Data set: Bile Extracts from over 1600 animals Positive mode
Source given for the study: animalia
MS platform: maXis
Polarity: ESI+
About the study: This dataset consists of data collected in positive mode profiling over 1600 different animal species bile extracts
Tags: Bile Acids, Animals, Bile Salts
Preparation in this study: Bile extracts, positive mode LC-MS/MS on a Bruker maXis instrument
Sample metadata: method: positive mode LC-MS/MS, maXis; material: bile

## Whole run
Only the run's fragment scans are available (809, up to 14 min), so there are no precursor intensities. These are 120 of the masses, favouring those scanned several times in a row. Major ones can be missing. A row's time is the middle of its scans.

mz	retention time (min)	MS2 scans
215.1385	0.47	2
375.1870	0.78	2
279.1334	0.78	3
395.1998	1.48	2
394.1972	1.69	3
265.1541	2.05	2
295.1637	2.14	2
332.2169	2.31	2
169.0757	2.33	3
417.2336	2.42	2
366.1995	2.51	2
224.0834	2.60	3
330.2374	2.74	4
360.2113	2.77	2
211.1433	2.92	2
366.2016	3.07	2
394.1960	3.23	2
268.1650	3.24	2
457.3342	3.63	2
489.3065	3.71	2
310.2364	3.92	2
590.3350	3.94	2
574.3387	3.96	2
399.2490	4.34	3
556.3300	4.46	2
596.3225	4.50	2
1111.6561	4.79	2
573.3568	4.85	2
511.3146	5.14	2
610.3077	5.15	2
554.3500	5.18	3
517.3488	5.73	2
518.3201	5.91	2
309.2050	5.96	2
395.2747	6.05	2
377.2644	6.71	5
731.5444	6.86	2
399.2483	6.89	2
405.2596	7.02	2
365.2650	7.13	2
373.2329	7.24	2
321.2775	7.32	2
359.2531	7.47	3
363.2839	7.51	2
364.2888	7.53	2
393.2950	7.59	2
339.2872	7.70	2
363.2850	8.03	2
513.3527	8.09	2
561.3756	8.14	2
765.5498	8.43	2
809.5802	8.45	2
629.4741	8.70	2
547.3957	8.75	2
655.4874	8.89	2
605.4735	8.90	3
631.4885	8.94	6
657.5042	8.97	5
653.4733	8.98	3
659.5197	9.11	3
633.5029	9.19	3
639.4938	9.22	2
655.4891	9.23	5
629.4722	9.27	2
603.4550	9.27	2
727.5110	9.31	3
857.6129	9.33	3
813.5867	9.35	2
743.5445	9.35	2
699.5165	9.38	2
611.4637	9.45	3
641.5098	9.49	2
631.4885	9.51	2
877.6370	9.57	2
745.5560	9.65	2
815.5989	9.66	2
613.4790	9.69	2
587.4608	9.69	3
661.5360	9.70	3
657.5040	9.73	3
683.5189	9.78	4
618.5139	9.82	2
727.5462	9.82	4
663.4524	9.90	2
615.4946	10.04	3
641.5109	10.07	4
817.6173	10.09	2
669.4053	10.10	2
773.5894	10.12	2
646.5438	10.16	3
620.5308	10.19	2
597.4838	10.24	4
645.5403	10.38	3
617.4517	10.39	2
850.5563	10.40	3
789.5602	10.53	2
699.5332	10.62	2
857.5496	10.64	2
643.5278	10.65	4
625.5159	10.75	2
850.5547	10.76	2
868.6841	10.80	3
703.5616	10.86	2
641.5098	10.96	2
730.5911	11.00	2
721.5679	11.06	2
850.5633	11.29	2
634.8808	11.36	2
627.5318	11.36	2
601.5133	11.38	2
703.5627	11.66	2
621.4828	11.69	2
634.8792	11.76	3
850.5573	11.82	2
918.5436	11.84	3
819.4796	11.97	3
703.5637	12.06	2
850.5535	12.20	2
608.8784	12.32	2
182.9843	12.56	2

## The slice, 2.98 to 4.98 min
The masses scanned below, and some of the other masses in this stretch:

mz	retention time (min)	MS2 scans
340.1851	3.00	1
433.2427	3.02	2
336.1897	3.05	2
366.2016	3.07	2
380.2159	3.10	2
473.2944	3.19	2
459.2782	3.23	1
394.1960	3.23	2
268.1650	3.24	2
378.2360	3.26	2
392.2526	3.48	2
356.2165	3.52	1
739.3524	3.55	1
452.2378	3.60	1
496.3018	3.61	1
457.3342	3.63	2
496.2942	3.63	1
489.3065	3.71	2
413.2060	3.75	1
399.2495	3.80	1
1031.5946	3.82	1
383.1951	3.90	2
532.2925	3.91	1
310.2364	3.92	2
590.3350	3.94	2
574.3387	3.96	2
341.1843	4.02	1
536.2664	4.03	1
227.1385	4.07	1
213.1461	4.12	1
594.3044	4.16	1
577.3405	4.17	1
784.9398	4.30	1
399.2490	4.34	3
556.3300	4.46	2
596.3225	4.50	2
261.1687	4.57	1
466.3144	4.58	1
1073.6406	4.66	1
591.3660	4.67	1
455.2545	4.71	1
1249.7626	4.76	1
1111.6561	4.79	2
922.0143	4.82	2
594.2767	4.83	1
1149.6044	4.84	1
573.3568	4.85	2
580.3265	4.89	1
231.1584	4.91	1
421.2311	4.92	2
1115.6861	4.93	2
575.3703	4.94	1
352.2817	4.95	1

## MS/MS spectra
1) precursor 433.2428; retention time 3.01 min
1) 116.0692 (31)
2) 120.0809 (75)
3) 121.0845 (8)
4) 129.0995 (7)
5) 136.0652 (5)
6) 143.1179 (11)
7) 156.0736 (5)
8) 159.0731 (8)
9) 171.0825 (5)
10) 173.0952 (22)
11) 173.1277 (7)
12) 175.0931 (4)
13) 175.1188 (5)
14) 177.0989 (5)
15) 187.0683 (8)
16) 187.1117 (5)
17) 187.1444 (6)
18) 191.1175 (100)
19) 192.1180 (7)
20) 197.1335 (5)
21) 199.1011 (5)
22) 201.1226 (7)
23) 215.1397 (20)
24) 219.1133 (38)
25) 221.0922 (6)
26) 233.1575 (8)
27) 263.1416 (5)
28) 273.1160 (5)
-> Likely formula C22H32N4O5 ([M+H]+, ion C22H33N4O5+). Confidence 0.83.
Peak assignments: 263.1416 C19H19O+; 221.0922 C11H13N2O3+; 219.1133 C12H15N2O2+; 215.1397 C10H19N2O3+; 201.1226 C9H17N2O3+; 191.1175 C11H15N2O+; 187.1444 C9H19N2O2+; 187.1117 C13H15O+; 175.1188 C6H15N4O2+; 173.1277 C8H17N2O2+; 173.0952 C12H13O+; 143.1179 C7H15N2O+; 120.0809 C8H10N+; 116.0692 C5H10NO2+
Candidates for C22H32N4O5 [M+H]+, with the chance of each: CC(NC(=O)C(N)Cc1ccccc1)C(=O)NC(C(=O)N1CCCC1C(=O)O)C(C)C (in silico), p=0.06; CC(N)C(=O)NC(Cc1ccccc1)C(=O)NC(C(=O)N1CCCC1C(=O)O)C(C)C (in silico), p=0.04; something else, p=0.90

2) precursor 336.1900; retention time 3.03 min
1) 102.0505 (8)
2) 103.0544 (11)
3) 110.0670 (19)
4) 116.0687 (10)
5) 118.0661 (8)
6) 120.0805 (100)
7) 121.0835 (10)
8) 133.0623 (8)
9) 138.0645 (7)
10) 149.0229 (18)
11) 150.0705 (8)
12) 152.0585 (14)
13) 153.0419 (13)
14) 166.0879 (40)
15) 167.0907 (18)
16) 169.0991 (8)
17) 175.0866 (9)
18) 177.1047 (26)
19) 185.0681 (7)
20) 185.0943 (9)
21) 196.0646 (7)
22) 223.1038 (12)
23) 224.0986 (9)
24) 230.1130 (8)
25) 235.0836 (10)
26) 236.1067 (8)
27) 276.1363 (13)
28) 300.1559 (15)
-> Tentative composition C17H26N3O4+. Confidence 0.53.
Peak assignments: 236.1067 C16H14NO+; 230.1130 C9H16N3O4+; 175.0866 C10H11N2O+; 149.0229 C8H5O3+; 138.0645 C6H8N3O+; 120.0805 C8H10N+; 103.0544 C8H7+
Candidates for C17H25N3O4 [M+H]+, with the chance of each: Leu-Gly-Phe, CC(C)CC(N)C(=O)NCC(=O)NC(Cc1ccccc1)C(=O)O, p=0.14; Gly-Phe-Leu, CC(C)CC(NC(=O)C(Cc1ccccc1)NC(=O)CN)C(=O)O, p=0.05; Gly-Leu-Phe, CC(C)CC(NC(=O)CN)C(=O)NC(Cc1ccccc1)C(=O)O, p=0.05; Ile-Gly-Phe, CCC(C)C(N)C(=O)NCC(=O)NC(Cc1ccccc1)C(=O)O, p=0.04; Phe-Gly-Leu, CC(C)CC(NC(=O)CNC(=O)C(N)Cc1ccccc1)C(=O)O, p=0.04; something else, p=0.68

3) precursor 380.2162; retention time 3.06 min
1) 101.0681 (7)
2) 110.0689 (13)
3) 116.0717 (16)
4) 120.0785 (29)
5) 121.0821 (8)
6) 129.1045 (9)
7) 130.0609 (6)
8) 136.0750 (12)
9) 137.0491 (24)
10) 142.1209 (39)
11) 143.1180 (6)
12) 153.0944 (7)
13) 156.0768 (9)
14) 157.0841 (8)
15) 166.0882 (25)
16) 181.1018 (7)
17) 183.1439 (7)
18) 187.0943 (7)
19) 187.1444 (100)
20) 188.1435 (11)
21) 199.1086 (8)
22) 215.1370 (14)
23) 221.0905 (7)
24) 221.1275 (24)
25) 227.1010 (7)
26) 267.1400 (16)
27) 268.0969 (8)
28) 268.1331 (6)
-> Likely formula C19H29N3O5 ([M+H]+, ion C19H30N3O5+). Confidence 0.83.
Peak assignments: 268.1331 C17H18NO2+; 227.1010 C10H15N2O4+; 221.1275 C12H17N2O2+; 221.0905 C11H13N2O3+; 215.1370 C10H19N2O3+; 188.1435 C13H18N+; 187.1444 C9H19N2O2+; 181.1018 C14H13+; 156.0768 C6H10N3O2+; 143.1180 C7H15N2O+; 142.1209 C8H16NO+; 136.0750 C8H10NO+; 130.0609 C4H8N3O2+
Candidates for C19H29N3O5 [M+H]+, with the chance of each: Thr-Leu-Phe, CC(C)CC(NC(=O)C(N)C(C)O)C(=O)NC(Cc1ccccc1)C(=O)O, p=0.22; Thr-Ile-Phe, CCC(C)C(NC(=O)C(N)C(C)O)C(=O)NC(Cc1ccccc1)C(=O)O, p=0.21; something else, p=0.57

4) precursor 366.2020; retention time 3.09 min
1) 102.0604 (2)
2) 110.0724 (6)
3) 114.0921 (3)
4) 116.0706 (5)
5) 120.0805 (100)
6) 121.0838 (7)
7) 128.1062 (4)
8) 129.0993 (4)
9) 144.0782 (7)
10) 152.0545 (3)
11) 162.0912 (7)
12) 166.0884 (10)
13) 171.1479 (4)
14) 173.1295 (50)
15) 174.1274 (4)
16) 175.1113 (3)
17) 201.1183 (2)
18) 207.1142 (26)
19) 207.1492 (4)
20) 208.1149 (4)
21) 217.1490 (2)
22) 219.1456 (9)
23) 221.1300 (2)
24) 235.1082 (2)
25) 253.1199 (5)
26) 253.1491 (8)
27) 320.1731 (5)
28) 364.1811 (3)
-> [M+H]+ of C18H27N3O5; a weak lead is Leu-Ser-Phe, CC(C)CC(N)C(=O)NC(CO)C(=O)NC(Cc1ccccc1)C(=O)O or something close to it. Confidence 0.51. Likely class: Polypeptides.
Peak assignments: 207.1492 C12H19N2O+; 171.1479 C9H19N2O+; 162.0912 C10H12NO+; 120.0805 C8H10N+; 116.0706 C5H10NO2+
Candidates for C18H27N3O5 [M+H]+, with the chance of each: Leu-Ser-Phe, CC(C)CC(N)C(=O)NC(CO)C(=O)NC(Cc1ccccc1)C(=O)O, p=0.06; Ile-Ser-Phe, CCC(C)C(N)C(=O)NC(CO)C(=O)NC(Cc1ccccc1)C(=O)O, p=0.04; something else, p=0.90

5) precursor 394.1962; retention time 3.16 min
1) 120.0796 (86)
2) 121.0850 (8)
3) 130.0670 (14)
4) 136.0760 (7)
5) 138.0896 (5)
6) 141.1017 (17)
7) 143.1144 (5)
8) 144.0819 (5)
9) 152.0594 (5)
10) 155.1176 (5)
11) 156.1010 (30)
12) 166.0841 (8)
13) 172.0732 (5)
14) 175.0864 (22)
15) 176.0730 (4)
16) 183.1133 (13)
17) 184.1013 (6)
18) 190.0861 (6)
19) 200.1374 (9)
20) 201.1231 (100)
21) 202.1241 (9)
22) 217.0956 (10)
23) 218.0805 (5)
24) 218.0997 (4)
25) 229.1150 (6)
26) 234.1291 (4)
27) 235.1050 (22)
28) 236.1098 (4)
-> [M+H]+ of C19H27N3O6; a weak lead is Leu-Phe-Asp, CC(C)CC(N)C(=O)NC(Cc1ccccc1)C(=O)NC(CC(=O)O)C(=O)O or something close to it. Confidence 0.52.
Peak assignments: 218.0805 C12H12NO3+; 217.0956 C12H13N2O2+; 201.1231 C9H17N2O3+; 200.1374 C9H18N3O2+; 190.0861 C11H12NO2+; 183.1133 C9H15N2O2+; 175.0864 C10H11N2O+; 156.1010 C8H14NO2+; 155.1176 C8H15N2O+; 141.1017 C7H13N2O+; 138.0896 C8H12NO+; 136.0760 C8H10NO+; 120.0796 C8H10N+

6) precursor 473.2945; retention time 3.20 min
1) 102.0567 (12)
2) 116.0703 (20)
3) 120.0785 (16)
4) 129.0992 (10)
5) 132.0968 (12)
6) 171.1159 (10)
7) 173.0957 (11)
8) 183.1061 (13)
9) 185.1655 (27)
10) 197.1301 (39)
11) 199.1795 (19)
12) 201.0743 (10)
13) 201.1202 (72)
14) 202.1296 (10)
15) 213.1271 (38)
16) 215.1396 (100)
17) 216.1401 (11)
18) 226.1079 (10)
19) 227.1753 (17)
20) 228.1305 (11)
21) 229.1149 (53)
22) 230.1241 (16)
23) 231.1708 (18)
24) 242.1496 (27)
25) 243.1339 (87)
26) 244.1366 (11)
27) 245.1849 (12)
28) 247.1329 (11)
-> Small ions: 171.1159 C13H15+, 116.0703 C5H10NO2+. No confident formula. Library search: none.

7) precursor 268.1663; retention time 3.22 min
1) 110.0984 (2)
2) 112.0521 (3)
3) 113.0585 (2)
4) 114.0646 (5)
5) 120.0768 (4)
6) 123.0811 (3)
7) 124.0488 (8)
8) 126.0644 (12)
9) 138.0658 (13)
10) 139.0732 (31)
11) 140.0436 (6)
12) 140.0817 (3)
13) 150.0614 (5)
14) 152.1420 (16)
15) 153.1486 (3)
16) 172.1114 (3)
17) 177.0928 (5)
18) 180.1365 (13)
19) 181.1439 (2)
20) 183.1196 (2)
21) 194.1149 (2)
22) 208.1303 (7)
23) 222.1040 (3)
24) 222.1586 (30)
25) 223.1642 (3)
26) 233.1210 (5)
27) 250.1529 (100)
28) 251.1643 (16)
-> Likely formula C13H21N3O3 ([M+H]+, ion C13H22N3O3+). Confidence 0.91. Likely class: Carboxylic acids and derivatives.
Peak assignments: 250.1529 C13H20N3O2+; 222.1586 C12H20N3O+; 180.1365 C11H18NO+; 152.1420 C10H18N+; 140.0436 C5H6N3O2+; 138.0658 C6H8N3O+; 126.0644 C5H8N3O+; 124.0488 C5H6N3O+; 114.0646 C4H8N3O+

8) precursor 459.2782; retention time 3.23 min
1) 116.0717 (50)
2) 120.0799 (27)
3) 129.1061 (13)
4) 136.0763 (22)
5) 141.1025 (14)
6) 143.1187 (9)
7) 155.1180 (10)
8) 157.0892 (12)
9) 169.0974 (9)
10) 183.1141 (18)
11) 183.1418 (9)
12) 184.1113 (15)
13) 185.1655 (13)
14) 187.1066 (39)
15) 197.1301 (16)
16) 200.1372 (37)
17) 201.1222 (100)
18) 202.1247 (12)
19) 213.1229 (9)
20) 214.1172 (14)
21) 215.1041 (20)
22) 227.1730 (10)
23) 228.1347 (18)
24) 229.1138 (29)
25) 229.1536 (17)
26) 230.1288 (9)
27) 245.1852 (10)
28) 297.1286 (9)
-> Small ions: 155.1180 C8H15N2O+, 141.1025 C7H13N2O+, 136.0763 C8H10NO+. No confident formula. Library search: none.

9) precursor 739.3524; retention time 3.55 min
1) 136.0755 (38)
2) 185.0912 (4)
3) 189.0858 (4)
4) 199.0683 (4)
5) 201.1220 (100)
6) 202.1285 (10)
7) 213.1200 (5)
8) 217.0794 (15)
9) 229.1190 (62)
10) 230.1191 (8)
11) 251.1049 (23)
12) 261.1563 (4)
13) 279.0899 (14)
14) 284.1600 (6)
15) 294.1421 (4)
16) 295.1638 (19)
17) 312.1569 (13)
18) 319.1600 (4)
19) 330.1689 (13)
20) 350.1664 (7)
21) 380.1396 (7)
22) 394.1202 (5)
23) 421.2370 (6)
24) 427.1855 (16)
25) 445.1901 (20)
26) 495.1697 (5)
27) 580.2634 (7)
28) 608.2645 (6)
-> Likely formula C33H50N6O13 ([M+H]+, ion C33H51N6O13+). Confidence 0.94. Likely class: Polypeptides.
Peak assignments: 427.1855 C23H27N2O6+; 284.1600 C13H22N3O4+; 213.1200 C5H17N4O5+; 202.1285 C7H16N5O2+; 201.1220 C9H17N2O3+; 189.0858 C7H13N2O4+; 185.0912 C8H13N2O3+; 136.0755 C8H10NO+

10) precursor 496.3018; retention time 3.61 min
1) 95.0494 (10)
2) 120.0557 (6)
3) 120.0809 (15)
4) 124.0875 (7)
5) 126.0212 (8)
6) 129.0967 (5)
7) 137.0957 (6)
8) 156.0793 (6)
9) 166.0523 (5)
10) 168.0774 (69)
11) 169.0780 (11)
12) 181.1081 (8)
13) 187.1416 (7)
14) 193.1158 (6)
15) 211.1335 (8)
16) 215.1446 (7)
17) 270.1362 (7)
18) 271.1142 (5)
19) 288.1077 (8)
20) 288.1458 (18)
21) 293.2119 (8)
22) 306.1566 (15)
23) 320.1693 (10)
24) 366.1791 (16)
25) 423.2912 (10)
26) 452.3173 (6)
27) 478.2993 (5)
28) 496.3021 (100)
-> Small ions: 120.0809 C8H10N+. Candidate ion formulas, none certain: C23H47NO8P+ 0.40. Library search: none.

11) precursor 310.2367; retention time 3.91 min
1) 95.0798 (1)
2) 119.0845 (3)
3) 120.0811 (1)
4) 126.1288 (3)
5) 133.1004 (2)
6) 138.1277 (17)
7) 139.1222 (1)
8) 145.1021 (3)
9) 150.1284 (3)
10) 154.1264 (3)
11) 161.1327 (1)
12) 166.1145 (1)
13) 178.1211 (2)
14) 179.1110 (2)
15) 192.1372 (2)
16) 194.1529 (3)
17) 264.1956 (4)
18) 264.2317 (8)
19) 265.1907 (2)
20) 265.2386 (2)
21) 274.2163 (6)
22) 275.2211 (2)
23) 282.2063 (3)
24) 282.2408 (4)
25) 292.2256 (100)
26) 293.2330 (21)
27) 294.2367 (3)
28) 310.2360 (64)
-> Ion formula C18H32NO3+; adduct and structure open. Confidence 1.00.
Peak assignments: 310.2360 precursor; 292.2256 C18H30NO2+; 274.2163 C18H28NO+; 264.2317 C17H30NO+; 264.1956 C16H26NO2+; 138.1277 C9H16N+

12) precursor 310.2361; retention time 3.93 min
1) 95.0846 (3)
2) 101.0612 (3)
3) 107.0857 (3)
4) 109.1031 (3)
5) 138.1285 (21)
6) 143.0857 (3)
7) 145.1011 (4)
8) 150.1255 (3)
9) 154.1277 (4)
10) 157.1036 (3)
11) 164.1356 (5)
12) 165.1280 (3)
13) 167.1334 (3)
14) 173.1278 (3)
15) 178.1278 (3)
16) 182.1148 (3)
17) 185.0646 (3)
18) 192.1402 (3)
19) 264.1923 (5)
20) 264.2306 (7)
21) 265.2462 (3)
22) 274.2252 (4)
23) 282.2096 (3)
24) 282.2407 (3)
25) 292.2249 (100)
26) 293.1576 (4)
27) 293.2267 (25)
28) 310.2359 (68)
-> Ion formula C18H32NO3+; adduct and structure open. Confidence 1.00.
Peak assignments: 310.2359 precursor; 292.2249 C18H30NO2+; 264.2306 C17H30NO+; 138.1285 C9H16N+

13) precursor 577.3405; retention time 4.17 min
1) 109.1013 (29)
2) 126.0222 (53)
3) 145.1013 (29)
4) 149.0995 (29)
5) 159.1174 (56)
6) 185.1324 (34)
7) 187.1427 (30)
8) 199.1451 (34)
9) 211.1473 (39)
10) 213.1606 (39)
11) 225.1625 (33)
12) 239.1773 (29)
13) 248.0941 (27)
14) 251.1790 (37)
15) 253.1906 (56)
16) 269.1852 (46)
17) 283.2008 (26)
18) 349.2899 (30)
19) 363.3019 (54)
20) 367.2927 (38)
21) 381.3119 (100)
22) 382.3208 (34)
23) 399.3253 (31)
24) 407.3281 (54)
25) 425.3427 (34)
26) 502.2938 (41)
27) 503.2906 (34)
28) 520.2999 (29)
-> Small ions: 159.1174 C12H15+, 145.1013 C11H13+, 109.1013 C8H13+. No confident formula. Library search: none.

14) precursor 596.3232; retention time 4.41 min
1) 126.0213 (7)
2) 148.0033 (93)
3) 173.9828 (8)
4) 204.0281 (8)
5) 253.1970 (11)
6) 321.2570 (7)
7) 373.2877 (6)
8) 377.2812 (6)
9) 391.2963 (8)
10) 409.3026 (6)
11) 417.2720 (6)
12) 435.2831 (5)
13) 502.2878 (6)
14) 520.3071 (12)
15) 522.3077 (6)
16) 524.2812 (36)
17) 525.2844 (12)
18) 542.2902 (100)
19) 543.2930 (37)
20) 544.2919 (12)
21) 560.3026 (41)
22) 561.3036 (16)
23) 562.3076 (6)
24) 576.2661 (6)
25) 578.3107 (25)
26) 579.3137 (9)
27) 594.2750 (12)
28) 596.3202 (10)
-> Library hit: OC1CCC2(C)C(C1)CC(O)C1C2CC(O)C2(C)C(C(C)CCC(O)C(C)C(=O)NCCS(=O)(=O)O)CCC12; C29H51NO8S; [M+Na]+.
Peak assignments: 596.3202 precursor; 578.3107 C29H49NNaO7S+; 173.9828 C3H5NNaO4S+

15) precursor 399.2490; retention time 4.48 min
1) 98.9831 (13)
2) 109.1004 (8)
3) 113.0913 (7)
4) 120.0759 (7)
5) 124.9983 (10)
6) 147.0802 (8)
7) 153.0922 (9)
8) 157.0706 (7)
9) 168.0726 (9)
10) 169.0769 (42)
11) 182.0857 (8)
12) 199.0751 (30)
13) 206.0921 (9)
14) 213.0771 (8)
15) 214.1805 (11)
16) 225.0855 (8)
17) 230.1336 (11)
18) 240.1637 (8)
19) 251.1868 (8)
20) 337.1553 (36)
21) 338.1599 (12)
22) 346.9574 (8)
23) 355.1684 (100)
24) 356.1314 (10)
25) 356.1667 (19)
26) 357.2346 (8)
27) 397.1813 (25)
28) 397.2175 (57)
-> Tentative composition C18H40O7P+. Some main peaks are unassigned, so the spectrum may be mixed.

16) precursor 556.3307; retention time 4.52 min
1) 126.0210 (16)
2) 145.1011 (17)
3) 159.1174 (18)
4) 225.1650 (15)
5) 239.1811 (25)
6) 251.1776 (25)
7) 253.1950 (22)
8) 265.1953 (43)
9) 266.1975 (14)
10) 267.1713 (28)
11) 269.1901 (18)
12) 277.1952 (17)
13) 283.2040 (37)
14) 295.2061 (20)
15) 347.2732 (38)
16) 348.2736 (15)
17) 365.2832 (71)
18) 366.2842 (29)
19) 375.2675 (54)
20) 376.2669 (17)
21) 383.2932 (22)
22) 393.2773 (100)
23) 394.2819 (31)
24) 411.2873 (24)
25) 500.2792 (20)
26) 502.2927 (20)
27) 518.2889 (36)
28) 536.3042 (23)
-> Tentative composition C29H50NO7S+. A better scan would help confirm this. Confidence 0.84.
Peak assignments: 411.2873 C27H39O3+; 393.2773 C27H37O2+; 383.2932 C26H39O2+; 348.2736 C18H38NO5+; 283.2040 C20H27O+; 269.1901 C19H25O+; 267.1713 C19H23O+; 265.1953 C20H25+; 253.1950 C19H25+; 251.1776 C19H23+; 239.1811 C15H27S+; 225.1650 C14H25S+; 159.1174 C12H15+; 145.1011 C11H13+; 126.0210 C2H8NO3S+

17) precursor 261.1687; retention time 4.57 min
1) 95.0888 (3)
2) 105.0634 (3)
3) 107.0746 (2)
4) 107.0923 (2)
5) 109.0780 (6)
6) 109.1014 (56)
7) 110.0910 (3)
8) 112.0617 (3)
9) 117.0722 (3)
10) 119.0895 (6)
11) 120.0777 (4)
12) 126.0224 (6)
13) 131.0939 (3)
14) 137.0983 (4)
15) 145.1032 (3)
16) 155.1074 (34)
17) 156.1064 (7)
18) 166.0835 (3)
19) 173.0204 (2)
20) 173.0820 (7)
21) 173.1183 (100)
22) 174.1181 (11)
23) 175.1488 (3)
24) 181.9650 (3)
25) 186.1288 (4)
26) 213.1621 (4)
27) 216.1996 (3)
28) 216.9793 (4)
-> Small ions: 155.1074 C9H15O2+, 109.1014 C8H13+. No confident formula. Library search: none.

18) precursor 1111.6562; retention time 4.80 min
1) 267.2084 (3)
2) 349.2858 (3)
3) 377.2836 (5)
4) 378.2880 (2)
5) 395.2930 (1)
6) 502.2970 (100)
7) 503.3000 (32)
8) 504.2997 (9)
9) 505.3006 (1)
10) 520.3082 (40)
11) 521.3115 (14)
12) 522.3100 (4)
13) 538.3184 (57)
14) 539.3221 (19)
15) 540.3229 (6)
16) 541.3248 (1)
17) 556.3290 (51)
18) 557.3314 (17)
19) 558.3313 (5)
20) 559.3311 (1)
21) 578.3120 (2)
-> Tentative composition C58H99N2O14S2+. Some main peaks are unassigned, so the spectrum may be mixed.

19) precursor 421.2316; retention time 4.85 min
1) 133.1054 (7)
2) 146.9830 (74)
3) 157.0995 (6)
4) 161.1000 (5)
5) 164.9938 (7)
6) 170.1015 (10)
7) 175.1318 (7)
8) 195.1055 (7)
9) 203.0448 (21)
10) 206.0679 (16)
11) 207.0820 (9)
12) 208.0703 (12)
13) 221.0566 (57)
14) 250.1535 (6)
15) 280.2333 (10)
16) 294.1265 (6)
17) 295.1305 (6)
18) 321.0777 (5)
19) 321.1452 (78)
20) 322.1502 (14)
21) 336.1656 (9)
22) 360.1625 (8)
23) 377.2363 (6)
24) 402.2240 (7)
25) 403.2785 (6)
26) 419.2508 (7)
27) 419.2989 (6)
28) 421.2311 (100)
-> Ion formula C18H39NaO7P+; adduct and structure open. Confidence 1.00. Likely class: Organic phosphoric acids and derivatives.
Peak assignments: 421.2311 precursor; 295.1305 C12H24O6P+; 175.1318 C9H19O3+; 157.0995 C12H13+; 146.9830 C4H4O4P+

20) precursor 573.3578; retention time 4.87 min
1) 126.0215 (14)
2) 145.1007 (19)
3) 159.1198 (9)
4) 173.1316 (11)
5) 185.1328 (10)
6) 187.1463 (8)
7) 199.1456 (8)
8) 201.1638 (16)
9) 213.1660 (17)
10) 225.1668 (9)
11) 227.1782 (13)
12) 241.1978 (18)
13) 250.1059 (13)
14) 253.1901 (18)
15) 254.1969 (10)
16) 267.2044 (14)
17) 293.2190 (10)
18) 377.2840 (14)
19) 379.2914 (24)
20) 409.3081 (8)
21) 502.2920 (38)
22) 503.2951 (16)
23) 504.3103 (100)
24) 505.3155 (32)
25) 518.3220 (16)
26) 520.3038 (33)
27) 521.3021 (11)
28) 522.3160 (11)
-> Likely formula C29H49NO7S ([M+NH4]+, ion C29H53N2O7S+). Confidence 0.81. Likely class: Steroids and steroid derivatives.
Peak assignments: 521.3021 C28H45N2O5S+; 520.3038 C29H46NO5S+; 267.2044 C15H27N2O2+; 253.1901 C14H25N2O2+; 250.1059 C13H16NO4+; 241.1978 C15H29S+; 227.1782 C17H23+; 225.1668 C14H25S+; 213.1660 C13H25S+; 201.1638 C15H21+; 187.1463 C14H19+; 185.1328 C14H17+; 173.1316 C13H17+; 159.1198 C9H19S+; 145.1007 C11H13+; 126.0215 C2H8NO3S+
Candidates for C29H49NO7S [M+NH4]+, with the chance of each: CC(=CCCC(C)C1CCC2C3C(O)CC4CC(O)CCC4(C)C3CC(O)C12C)C(=O)NCCS(=O)(=O)O (in silico), p=0.11; something else, p=0.89

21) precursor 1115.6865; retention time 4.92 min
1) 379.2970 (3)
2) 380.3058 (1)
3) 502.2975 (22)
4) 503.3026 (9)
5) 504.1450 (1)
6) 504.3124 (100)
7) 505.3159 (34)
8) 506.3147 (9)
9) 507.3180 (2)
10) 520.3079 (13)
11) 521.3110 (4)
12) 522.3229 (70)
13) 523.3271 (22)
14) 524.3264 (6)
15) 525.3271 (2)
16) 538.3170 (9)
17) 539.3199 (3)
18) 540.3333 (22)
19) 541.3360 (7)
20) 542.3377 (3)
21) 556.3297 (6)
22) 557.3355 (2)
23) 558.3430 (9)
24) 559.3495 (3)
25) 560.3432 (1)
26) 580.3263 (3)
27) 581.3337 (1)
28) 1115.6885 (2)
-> Ion formula C58H103N2O14S2+; adduct and structure open. Confidence 0.93. Likely class: Steroids and steroid derivatives.

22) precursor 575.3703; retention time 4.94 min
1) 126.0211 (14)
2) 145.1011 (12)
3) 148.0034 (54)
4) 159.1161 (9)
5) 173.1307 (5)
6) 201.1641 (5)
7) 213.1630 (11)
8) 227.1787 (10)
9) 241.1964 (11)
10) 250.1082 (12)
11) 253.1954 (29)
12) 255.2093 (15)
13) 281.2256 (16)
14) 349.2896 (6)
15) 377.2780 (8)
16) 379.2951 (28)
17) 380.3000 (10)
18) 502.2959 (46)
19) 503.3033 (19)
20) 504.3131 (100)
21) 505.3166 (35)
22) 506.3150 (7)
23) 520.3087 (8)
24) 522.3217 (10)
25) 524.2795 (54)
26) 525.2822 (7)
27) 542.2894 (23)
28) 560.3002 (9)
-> [M+NH4]+ of C29H51NO7S; a weak lead is CC(CCCC(C)C1CCC2C3C(O)CC4CC(O)CCC4(C)C3CC(O)C12C)C(=O)NCCS(=O)(=O)O or something close to it. Confidence 0.52. Likely class: Steroids and steroid derivatives.
Peak assignments: 522.3217 C29H48NO5S+; 504.3131 C29H46NO4S+; 503.3033 C26H47O7S+; 377.2780 C22H37N2O3+; 281.2256 C21H29+; 255.2093 C19H27+; 253.1954 C19H25+; 241.1964 C15H29S+; 227.1787 C17H23+; 213.1630 C16H21+; 201.1641 C15H21+; 173.1307 C13H17+; 159.1161 C12H15+; 145.1011 C11H13+; 126.0211 C2H8NO3S+
Candidates for C29H51NO7S [M+NH4]+, with the chance of each: CC(CCCC(C)C1CCC2C3C(O)CC4CC(O)CCC4(C)C3CC(O)C12C)C(=O)NCCS(=O)(=O)O, p=0.26; CC(CCCC(C)C1CCC2C3C(O)CC4CC(O)CC(O)C4(C)C3CCC12C)C(=O)NCCS(=O)(=O)O, p=0.04; something else, p=0.70

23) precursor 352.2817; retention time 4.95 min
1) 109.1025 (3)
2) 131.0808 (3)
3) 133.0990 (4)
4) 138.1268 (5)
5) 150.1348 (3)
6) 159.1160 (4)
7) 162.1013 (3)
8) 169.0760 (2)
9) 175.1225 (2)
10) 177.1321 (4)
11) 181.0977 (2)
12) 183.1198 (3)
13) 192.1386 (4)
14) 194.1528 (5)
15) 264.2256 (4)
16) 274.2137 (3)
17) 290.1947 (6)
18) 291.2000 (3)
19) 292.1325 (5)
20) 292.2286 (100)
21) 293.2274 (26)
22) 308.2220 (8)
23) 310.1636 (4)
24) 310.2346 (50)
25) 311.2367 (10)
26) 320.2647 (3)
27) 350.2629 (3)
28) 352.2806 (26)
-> Precursor loses C3H6 to 310.2346. Small ions: 138.1268 C9H16N+. No confident formula. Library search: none.

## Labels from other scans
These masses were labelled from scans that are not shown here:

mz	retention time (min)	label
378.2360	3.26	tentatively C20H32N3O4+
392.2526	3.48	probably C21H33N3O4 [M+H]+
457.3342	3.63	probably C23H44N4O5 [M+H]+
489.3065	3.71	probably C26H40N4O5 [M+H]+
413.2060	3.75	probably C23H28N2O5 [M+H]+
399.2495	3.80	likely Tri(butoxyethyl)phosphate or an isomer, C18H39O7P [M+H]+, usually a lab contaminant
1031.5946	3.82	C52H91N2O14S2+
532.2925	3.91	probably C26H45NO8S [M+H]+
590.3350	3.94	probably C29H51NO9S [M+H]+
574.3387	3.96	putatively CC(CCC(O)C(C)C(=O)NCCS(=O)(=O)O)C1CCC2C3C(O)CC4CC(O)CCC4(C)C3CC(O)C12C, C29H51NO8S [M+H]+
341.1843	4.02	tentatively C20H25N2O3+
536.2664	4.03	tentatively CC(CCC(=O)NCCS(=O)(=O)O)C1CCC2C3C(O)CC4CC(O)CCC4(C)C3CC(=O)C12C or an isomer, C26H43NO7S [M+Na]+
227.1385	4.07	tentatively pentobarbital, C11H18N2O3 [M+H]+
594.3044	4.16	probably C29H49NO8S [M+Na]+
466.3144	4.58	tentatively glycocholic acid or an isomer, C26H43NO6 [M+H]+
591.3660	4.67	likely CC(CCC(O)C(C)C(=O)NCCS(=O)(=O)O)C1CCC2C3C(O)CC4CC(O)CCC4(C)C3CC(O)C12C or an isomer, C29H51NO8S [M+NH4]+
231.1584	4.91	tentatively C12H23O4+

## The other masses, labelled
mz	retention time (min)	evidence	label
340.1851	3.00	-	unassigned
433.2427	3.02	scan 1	probably C22H32N4O5 [M+H]+
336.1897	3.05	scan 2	tentatively C17H26N3O4+
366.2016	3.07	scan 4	tentatively Leu-Ser-Phe or an isomer, C18H27N3O5 [M+H]+
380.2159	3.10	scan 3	probably C19H29N3O5 [M+H]+
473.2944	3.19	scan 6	unassigned
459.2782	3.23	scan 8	unassigned
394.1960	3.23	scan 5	tentatively Leu-Phe-Asp or an isomer, C19H27N3O6 [M+H]+
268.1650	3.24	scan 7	probably C13H21N3O3 [M+H]+
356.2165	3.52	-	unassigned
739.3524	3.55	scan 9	probably C33H50N6O13 [M+H]+
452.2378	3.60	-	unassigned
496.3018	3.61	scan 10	unassigned
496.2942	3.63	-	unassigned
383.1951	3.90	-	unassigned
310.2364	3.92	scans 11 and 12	C18H32NO3+
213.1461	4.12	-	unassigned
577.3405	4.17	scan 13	unassigned
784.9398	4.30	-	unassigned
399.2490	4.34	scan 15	tentatively C18H40O7P+ (the spectrum may be mixed)
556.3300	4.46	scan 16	tentatively C29H50NO7S+
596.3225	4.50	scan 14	putatively CC(CCC(O)C(C)C(=O)NCCS(=O)(=O)O)C1CCC2C3C(O)CC4CC(O)CCC4(C)C3CC(O)C12C, C29H51NO8S [M+Na]+
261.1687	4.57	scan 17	unassigned
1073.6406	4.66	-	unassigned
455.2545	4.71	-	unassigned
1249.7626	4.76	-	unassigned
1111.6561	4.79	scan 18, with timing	probably [2M+H]+ of the molecule that gives 573.3568 (C29H49NO7S)
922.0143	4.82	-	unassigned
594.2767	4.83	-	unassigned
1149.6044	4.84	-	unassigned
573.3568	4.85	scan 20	probably C29H49NO7S [M+NH4]+
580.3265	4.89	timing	probably [M+Na]+ of the molecule that gives 575.3703 (C29H51NO7S)
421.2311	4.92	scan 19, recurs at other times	C18H39NaO7P+ (perhaps background, or a peak's tail)
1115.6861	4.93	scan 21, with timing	probably [2M+H]+ of the molecule that gives 575.3703 (C29H51NO7S)
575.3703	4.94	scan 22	tentatively CC(CCCC(C)C1CCC2C3C(O)CC4CC(O)CCC4(C)C3CC(O)C12C)C(=O)NCCS(=O)(=O)O or an isomer, C29H51NO7S [M+NH4]+
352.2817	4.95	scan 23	unassigned

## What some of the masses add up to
- At 4.85 min, 2 masses probably come from one molecule, C29H49NO7S: 573.3568 [M+NH4]+ and 1111.6561 [2M+H]+.
- At 4.94 min, 3 masses probably come from one molecule, tentatively CC(CCCC(C)C1CCC2C3C(O)CC4CC(O)CCC4(C)C3CC(O)C12C)C(=O)NCCS(=O)(=O)O or an isomer (C29H51NO7S): 575.3703 [M+NH4]+, 580.3265 [M+Na]+ and 1115.6861 [2M+H]+.